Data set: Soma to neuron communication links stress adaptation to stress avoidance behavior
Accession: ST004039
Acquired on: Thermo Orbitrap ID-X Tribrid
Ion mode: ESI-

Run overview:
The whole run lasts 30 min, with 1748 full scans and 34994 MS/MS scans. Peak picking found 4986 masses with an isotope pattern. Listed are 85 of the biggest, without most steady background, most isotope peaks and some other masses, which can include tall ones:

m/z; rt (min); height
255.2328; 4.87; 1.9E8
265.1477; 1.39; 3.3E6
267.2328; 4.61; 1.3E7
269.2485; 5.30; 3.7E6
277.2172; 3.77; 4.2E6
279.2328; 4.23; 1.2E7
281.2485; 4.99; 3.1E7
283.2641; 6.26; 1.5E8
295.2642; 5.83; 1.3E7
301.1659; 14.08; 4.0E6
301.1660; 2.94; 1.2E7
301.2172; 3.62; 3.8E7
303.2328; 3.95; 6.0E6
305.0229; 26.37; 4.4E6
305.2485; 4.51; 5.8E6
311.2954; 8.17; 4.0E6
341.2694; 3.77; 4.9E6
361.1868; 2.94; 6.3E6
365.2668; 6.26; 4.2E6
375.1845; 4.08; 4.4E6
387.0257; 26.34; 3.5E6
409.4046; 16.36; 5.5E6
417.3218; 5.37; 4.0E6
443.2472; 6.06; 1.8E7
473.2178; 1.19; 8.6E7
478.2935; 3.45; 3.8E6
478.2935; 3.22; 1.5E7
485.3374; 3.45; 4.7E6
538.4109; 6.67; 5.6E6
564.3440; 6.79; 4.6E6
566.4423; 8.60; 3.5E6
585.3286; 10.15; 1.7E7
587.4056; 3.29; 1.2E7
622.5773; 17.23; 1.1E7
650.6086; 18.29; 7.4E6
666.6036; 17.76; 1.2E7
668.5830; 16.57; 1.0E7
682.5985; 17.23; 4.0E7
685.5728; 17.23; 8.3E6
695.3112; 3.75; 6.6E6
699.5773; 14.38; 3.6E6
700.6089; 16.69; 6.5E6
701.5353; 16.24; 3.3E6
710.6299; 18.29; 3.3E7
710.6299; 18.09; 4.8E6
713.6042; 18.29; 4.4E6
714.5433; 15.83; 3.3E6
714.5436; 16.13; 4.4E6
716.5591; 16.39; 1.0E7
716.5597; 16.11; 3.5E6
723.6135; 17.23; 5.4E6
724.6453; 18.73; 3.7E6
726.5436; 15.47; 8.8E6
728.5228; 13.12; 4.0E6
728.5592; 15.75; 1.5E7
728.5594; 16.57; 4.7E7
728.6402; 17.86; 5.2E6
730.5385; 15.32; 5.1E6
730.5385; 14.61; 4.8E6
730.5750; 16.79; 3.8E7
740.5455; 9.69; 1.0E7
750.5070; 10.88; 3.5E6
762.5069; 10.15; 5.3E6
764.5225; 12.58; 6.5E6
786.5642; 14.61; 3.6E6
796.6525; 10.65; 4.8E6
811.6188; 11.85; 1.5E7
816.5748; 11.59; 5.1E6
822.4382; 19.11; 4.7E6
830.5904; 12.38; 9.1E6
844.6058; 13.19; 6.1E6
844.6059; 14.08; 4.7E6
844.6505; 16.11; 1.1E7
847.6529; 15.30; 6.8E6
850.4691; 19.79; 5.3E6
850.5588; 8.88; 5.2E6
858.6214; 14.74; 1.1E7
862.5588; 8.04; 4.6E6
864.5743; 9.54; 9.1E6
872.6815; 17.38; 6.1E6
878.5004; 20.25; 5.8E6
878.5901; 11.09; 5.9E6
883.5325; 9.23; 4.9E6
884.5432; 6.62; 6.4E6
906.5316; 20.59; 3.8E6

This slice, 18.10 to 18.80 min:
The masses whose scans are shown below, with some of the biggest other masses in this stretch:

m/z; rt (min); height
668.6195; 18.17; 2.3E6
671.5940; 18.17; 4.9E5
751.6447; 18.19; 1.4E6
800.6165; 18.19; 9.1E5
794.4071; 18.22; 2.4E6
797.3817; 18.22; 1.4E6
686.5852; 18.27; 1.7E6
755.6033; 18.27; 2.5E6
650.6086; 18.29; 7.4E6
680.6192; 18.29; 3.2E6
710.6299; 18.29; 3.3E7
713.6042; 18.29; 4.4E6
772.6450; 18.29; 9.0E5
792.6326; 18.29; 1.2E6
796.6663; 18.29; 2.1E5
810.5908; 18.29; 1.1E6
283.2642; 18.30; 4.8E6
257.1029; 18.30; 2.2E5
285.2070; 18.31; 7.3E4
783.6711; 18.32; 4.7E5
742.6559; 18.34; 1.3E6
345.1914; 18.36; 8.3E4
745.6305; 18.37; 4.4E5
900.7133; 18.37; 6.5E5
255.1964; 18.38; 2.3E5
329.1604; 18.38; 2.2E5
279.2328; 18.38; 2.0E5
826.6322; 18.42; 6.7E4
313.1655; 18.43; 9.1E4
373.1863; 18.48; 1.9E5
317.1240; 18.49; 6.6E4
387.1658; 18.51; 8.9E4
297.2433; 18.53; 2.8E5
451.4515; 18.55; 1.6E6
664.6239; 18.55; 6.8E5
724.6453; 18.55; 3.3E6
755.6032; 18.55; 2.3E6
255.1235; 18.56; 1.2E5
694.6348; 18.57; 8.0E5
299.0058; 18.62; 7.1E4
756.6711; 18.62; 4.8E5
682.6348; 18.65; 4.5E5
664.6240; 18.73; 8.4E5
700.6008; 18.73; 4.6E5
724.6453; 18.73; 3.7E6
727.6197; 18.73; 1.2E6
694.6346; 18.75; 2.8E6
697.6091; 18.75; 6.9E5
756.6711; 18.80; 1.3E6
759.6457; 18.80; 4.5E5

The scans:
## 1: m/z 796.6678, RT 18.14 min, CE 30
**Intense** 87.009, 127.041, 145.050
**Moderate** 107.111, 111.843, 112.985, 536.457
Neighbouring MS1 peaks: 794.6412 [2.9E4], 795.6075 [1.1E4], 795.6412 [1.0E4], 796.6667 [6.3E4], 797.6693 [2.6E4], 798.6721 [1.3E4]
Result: Formula: undetermined. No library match.

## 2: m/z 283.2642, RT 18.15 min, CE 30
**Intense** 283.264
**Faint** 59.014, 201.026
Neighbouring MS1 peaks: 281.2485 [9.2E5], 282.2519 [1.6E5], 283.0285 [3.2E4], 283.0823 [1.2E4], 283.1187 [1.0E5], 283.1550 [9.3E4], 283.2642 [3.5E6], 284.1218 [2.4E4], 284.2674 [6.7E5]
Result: Ion formula C18H35O2-; adduct and structure open. May be an in-source fragment.

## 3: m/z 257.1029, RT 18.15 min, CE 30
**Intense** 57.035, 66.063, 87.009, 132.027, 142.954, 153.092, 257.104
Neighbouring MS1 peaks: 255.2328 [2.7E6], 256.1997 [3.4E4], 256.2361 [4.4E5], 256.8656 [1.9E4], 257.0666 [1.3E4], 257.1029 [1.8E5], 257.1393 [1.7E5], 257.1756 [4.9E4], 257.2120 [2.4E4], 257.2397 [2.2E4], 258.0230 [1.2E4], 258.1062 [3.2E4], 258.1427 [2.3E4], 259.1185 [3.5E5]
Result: Ion formula C12H17O6-; adduct and structure open. A better scan would help confirm this. (p = 0.96) The spectrum may be mixed.
Assigned peaks: 57.035: C3H5O- | 87.009: C3H3O3- | 153.092: C9H13O2- | 257.104: C12H17O6- (precursor)

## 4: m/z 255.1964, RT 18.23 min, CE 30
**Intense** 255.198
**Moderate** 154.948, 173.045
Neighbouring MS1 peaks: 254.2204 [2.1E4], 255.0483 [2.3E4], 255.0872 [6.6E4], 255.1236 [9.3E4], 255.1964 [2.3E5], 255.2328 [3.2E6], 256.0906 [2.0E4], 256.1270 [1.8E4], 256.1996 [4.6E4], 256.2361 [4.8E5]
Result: Ion formula probably C15H27O3-. A better scan would help confirm this. The spectrum may be mixed.

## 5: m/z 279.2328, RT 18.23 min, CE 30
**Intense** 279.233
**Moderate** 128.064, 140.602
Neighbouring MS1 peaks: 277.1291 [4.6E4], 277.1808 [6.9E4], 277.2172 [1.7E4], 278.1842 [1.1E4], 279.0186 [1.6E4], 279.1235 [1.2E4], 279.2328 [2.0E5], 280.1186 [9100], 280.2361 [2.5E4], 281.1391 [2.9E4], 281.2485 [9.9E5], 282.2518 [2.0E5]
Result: Ion formula C18H31O2-; adduct and structure open. May be an in-source fragment.

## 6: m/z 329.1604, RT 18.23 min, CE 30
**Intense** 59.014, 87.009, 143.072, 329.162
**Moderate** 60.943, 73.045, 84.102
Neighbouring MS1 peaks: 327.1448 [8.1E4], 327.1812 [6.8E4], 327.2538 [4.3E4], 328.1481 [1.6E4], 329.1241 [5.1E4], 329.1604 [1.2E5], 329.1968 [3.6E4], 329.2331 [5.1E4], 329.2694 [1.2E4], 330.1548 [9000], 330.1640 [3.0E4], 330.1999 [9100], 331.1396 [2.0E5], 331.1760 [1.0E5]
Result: Ion formula C16H25O7-; adduct and structure open. A better scan would help confirm this. (p = 0.94) The spectrum may be mixed.
Assigned peaks: 59.014: C2H3O2- | 87.009: C3H3O3- | 143.072: C7H11O3- | 329.162: C16H25O7- (precursor)

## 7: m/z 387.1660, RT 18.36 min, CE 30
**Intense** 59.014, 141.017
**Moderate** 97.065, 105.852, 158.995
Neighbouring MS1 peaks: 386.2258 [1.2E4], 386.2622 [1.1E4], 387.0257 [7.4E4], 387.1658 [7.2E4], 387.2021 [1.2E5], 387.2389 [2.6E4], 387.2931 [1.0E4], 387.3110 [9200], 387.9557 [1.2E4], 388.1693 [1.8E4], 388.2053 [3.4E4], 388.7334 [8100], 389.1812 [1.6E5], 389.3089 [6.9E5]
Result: Ion formula C18H27O9-; adduct and structure open. A better scan would help confirm this. Much of the strong signal is not assigned to this ion. The spectrum may be mixed.

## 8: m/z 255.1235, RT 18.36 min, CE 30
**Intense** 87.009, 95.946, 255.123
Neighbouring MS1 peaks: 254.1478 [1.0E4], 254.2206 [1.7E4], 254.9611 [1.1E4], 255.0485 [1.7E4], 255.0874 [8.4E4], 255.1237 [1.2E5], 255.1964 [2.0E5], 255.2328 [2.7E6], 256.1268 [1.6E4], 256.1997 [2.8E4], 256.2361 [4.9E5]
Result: Ion formula probably C13H19O5-. A better scan would help confirm this. (p = 0.87) The spectrum may be mixed.
Assigned peaks: 87.009: C3H3O3- | 255.123: C13H19O5- (precursor)

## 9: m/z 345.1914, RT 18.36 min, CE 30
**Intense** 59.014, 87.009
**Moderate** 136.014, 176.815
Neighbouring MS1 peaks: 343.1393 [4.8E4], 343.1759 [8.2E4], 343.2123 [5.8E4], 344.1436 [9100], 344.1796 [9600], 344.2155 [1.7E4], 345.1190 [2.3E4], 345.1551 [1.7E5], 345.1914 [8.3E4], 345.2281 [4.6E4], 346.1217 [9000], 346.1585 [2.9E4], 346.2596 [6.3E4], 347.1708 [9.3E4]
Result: Ion formula probably C17H29O7-. (p = 0.77) The spectrum may be mixed.
Assigned peaks: 59.014: C2H3O2- | 87.009: C3H3O3-

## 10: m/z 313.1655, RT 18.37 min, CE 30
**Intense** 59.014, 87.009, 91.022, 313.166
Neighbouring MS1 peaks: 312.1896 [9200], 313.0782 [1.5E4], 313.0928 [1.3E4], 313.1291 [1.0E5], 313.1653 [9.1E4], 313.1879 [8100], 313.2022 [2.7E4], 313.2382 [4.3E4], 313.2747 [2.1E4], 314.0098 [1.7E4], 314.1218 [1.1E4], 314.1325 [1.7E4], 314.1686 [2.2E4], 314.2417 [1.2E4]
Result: Ion formula probably C16H25O6-. A better scan would help confirm this. (p = 0.86) The spectrum may be mixed.
Assigned peaks: 59.014: C2H3O2- | 87.009: C3H3O3- | 313.166: C16H25O6- (precursor)

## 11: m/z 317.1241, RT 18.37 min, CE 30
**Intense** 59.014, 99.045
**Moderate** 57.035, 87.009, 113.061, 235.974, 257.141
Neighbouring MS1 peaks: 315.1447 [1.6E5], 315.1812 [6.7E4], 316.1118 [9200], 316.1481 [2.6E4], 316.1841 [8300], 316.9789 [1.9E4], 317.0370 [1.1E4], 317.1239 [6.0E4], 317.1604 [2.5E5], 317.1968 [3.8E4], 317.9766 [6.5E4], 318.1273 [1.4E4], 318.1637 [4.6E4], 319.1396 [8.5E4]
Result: Ion formula probably C14H21O8-. (p = 0.57) The spectrum may be mixed.
Assigned peaks: 57.035: C3H5O- | 59.014: C2H3O2- | 87.009: C3H3O3- | 99.045: C5H7O2- | 113.061: C6H9O2-

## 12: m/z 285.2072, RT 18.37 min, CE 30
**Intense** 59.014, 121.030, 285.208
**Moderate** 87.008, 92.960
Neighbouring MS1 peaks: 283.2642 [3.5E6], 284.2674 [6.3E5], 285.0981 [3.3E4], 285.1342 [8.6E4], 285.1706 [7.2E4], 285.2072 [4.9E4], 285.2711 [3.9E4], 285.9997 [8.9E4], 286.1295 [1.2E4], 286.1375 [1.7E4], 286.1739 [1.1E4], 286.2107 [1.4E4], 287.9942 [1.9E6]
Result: Ion formula C16H29O4-; adduct and structure open. A better scan would help confirm this. (p = 0.97) The spectrum may be mixed.
Assigned peaks: 59.014: C2H3O2- | 87.008: C3H3O3- | 121.030: C7H5O2- | 285.208: C16H29O4- (precursor)

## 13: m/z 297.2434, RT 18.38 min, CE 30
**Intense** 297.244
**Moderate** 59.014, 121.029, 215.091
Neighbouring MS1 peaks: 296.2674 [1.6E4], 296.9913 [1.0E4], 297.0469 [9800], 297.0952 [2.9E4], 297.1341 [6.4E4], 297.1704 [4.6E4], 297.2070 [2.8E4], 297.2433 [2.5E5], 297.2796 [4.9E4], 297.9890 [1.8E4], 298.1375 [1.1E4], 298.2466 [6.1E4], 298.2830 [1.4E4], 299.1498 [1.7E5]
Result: Ion formula probably C18H33O3-. The spectrum may be mixed.

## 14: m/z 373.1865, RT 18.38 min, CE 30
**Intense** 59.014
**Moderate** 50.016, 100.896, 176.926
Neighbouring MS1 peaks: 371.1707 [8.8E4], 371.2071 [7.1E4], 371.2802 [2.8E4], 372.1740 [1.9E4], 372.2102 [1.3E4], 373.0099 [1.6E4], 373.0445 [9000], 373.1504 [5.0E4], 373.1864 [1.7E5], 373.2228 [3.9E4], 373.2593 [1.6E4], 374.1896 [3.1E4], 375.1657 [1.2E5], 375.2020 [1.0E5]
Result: Ion formula probably C18H29O8-. (p = 0.64).
Assigned peaks: 50.016: C4H2-• | 59.014: C2H3O2-

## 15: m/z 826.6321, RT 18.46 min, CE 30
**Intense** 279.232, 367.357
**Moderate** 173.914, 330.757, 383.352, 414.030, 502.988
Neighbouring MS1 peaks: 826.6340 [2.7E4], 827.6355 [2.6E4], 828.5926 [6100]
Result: Likely formula C47H90NO8P ([M-H]-, ion C47H89NO8P-). (p = 0.94). Class: Glycerophospholipids.
Assigned peaks: 279.232: C18H31O2- | 367.357: C24H47O2- | 383.352: C24H47O3-

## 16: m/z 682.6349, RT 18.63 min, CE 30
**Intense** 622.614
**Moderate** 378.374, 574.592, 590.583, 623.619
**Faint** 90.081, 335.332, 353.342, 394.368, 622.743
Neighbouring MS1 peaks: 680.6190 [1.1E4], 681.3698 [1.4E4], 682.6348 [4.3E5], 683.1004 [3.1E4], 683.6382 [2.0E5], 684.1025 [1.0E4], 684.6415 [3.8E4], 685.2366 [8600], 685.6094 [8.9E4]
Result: [M+CH3COO]- of Cer 40:0;O2, C40H81NO3. (p = 0.96).
Assigned peaks: 335.332: C23H43O- | 353.342: C23H45O2- | 378.374: C25H48NO- | 574.592: C39H76NO- | 622.614: C40H80NO3- loss of C2H4O2

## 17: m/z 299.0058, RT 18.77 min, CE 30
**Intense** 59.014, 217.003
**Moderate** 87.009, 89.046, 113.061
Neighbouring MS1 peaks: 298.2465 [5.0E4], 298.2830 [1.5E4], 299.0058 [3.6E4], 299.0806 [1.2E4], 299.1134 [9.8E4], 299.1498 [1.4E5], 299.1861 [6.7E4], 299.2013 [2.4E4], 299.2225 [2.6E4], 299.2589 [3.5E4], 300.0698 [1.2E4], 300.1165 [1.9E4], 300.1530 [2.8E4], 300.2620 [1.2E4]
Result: Formula: undetermined. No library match. The spectrum may be mixed.

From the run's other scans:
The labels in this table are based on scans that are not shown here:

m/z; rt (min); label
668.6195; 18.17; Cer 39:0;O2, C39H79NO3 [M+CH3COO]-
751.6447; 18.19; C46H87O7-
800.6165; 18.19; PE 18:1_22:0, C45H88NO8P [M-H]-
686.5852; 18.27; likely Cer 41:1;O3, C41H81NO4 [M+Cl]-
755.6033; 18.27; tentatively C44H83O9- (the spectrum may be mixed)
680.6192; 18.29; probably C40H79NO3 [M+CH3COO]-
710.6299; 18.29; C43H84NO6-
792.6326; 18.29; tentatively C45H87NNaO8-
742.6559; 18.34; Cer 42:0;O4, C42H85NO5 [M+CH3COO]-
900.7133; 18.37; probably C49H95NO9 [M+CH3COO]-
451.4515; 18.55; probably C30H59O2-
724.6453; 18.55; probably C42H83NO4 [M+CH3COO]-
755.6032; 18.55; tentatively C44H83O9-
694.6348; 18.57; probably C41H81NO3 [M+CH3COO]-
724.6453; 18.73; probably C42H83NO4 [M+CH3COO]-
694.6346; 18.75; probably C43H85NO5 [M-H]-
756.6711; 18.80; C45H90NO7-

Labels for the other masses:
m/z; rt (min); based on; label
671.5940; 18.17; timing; probably [M+NO3]- of the molecule that gives 668.6195 (Cer 39:0;O2)
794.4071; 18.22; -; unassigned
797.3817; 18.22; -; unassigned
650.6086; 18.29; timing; probably [M-H]- of the molecule that gives 686.5852 (likely Cer 41:1;O3)
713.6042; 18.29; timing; probably [M+NO3]- of the molecule that gives 686.5852 (likely Cer 41:1;O3)
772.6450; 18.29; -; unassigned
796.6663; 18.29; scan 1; unassigned
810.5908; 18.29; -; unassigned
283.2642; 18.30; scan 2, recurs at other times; probably C18H35O2- (perhaps background, or a peak's tail)
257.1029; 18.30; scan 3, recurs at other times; probably C12H17O6- (the spectrum may be mixed) (perhaps background, or a peak's tail)
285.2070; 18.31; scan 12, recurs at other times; probably C16H29O4- (the spectrum may be mixed) (perhaps background, or a peak's tail)
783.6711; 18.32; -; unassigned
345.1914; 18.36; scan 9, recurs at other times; tentatively C17H29O7- (the spectrum may be mixed) (perhaps background, or a peak's tail)
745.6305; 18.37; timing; probably [M+NO3]- of the molecule that gives 742.6559 (Cer 42:0;O4)
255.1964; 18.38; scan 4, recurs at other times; tentatively C15H27O3- (the spectrum may be mixed) (perhaps background, or a peak's tail)
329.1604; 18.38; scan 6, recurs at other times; probably C16H25O7- (the spectrum may be mixed) (perhaps background, or a peak's tail)
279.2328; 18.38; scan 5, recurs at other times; probably C18H31O2- (perhaps background, or a peak's tail)
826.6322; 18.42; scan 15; probably C47H90NO8P [M-H]-
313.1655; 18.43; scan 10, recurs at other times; tentatively C16H25O6- (the spectrum may be mixed) (perhaps background, or a peak's tail)
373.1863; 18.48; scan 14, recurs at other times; tentatively C18H29O8- (perhaps background, or a peak's tail)
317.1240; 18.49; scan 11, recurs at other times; tentatively C14H21O8- (the spectrum may be mixed) (perhaps background, or a peak's tail)
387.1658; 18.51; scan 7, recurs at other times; probably C18H27O9- (the spectrum may be mixed) (perhaps background, or a peak's tail)
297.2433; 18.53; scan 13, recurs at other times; tentatively C18H33O3- (the spectrum may be mixed) (perhaps background, or a peak's tail)
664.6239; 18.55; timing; probably [M-H]- of the molecule that gives 724.6453 (C42H83NO4)
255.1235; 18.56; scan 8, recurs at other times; tentatively C13H19O5- (the spectrum may be mixed) (perhaps background, or a peak's tail)
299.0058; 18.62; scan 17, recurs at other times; unassigned (perhaps background, or a peak's tail)
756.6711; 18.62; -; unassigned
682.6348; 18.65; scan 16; Cer 40:0;O2, C40H81NO3 [M+CH3COO]-
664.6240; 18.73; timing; probably [M-H]- of the molecule that gives 724.6453 (C42H83NO4)
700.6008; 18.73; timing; probably [M+Cl]- of the molecule that gives 724.6453 (C42H83NO4)
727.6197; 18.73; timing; probably [M+NO3]- of the molecule that gives 724.6453 (C42H83NO4)
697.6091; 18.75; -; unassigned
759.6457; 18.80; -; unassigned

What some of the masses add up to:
- At 18.17 min, 2 masses probably come from one molecule, Cer 39:0;O2 (C39H79NO3): 668.6195 [M+CH3COO]- and 671.5940 [M+NO3]-.
- At 18.27 min, 3 masses probably come from one molecule, likely Cer 41:1;O3 (C41H81NO4): 686.5852 [M+Cl]-, 650.6086 [M-H]- and 713.6042 [M+NO3]-.
- At 18.34 min, 2 masses probably come from one molecule, Cer 42:0;O4 (C42H85NO5): 742.6559 [M+CH3COO]- and 745.6305 [M+NO3]-.
- At 18.55 min, 2 masses probably come from one molecule, C42H83NO4: 724.6453 [M+CH3COO]- and 664.6239 [M-H]-.
- At 18.73 min, 4 masses probably come from one molecule, C42H83NO4: 724.6453 [M+CH3COO]-, 664.6240 [M-H]-, 700.6008 [M+Cl]- and 727.6197 [M+NO3]-.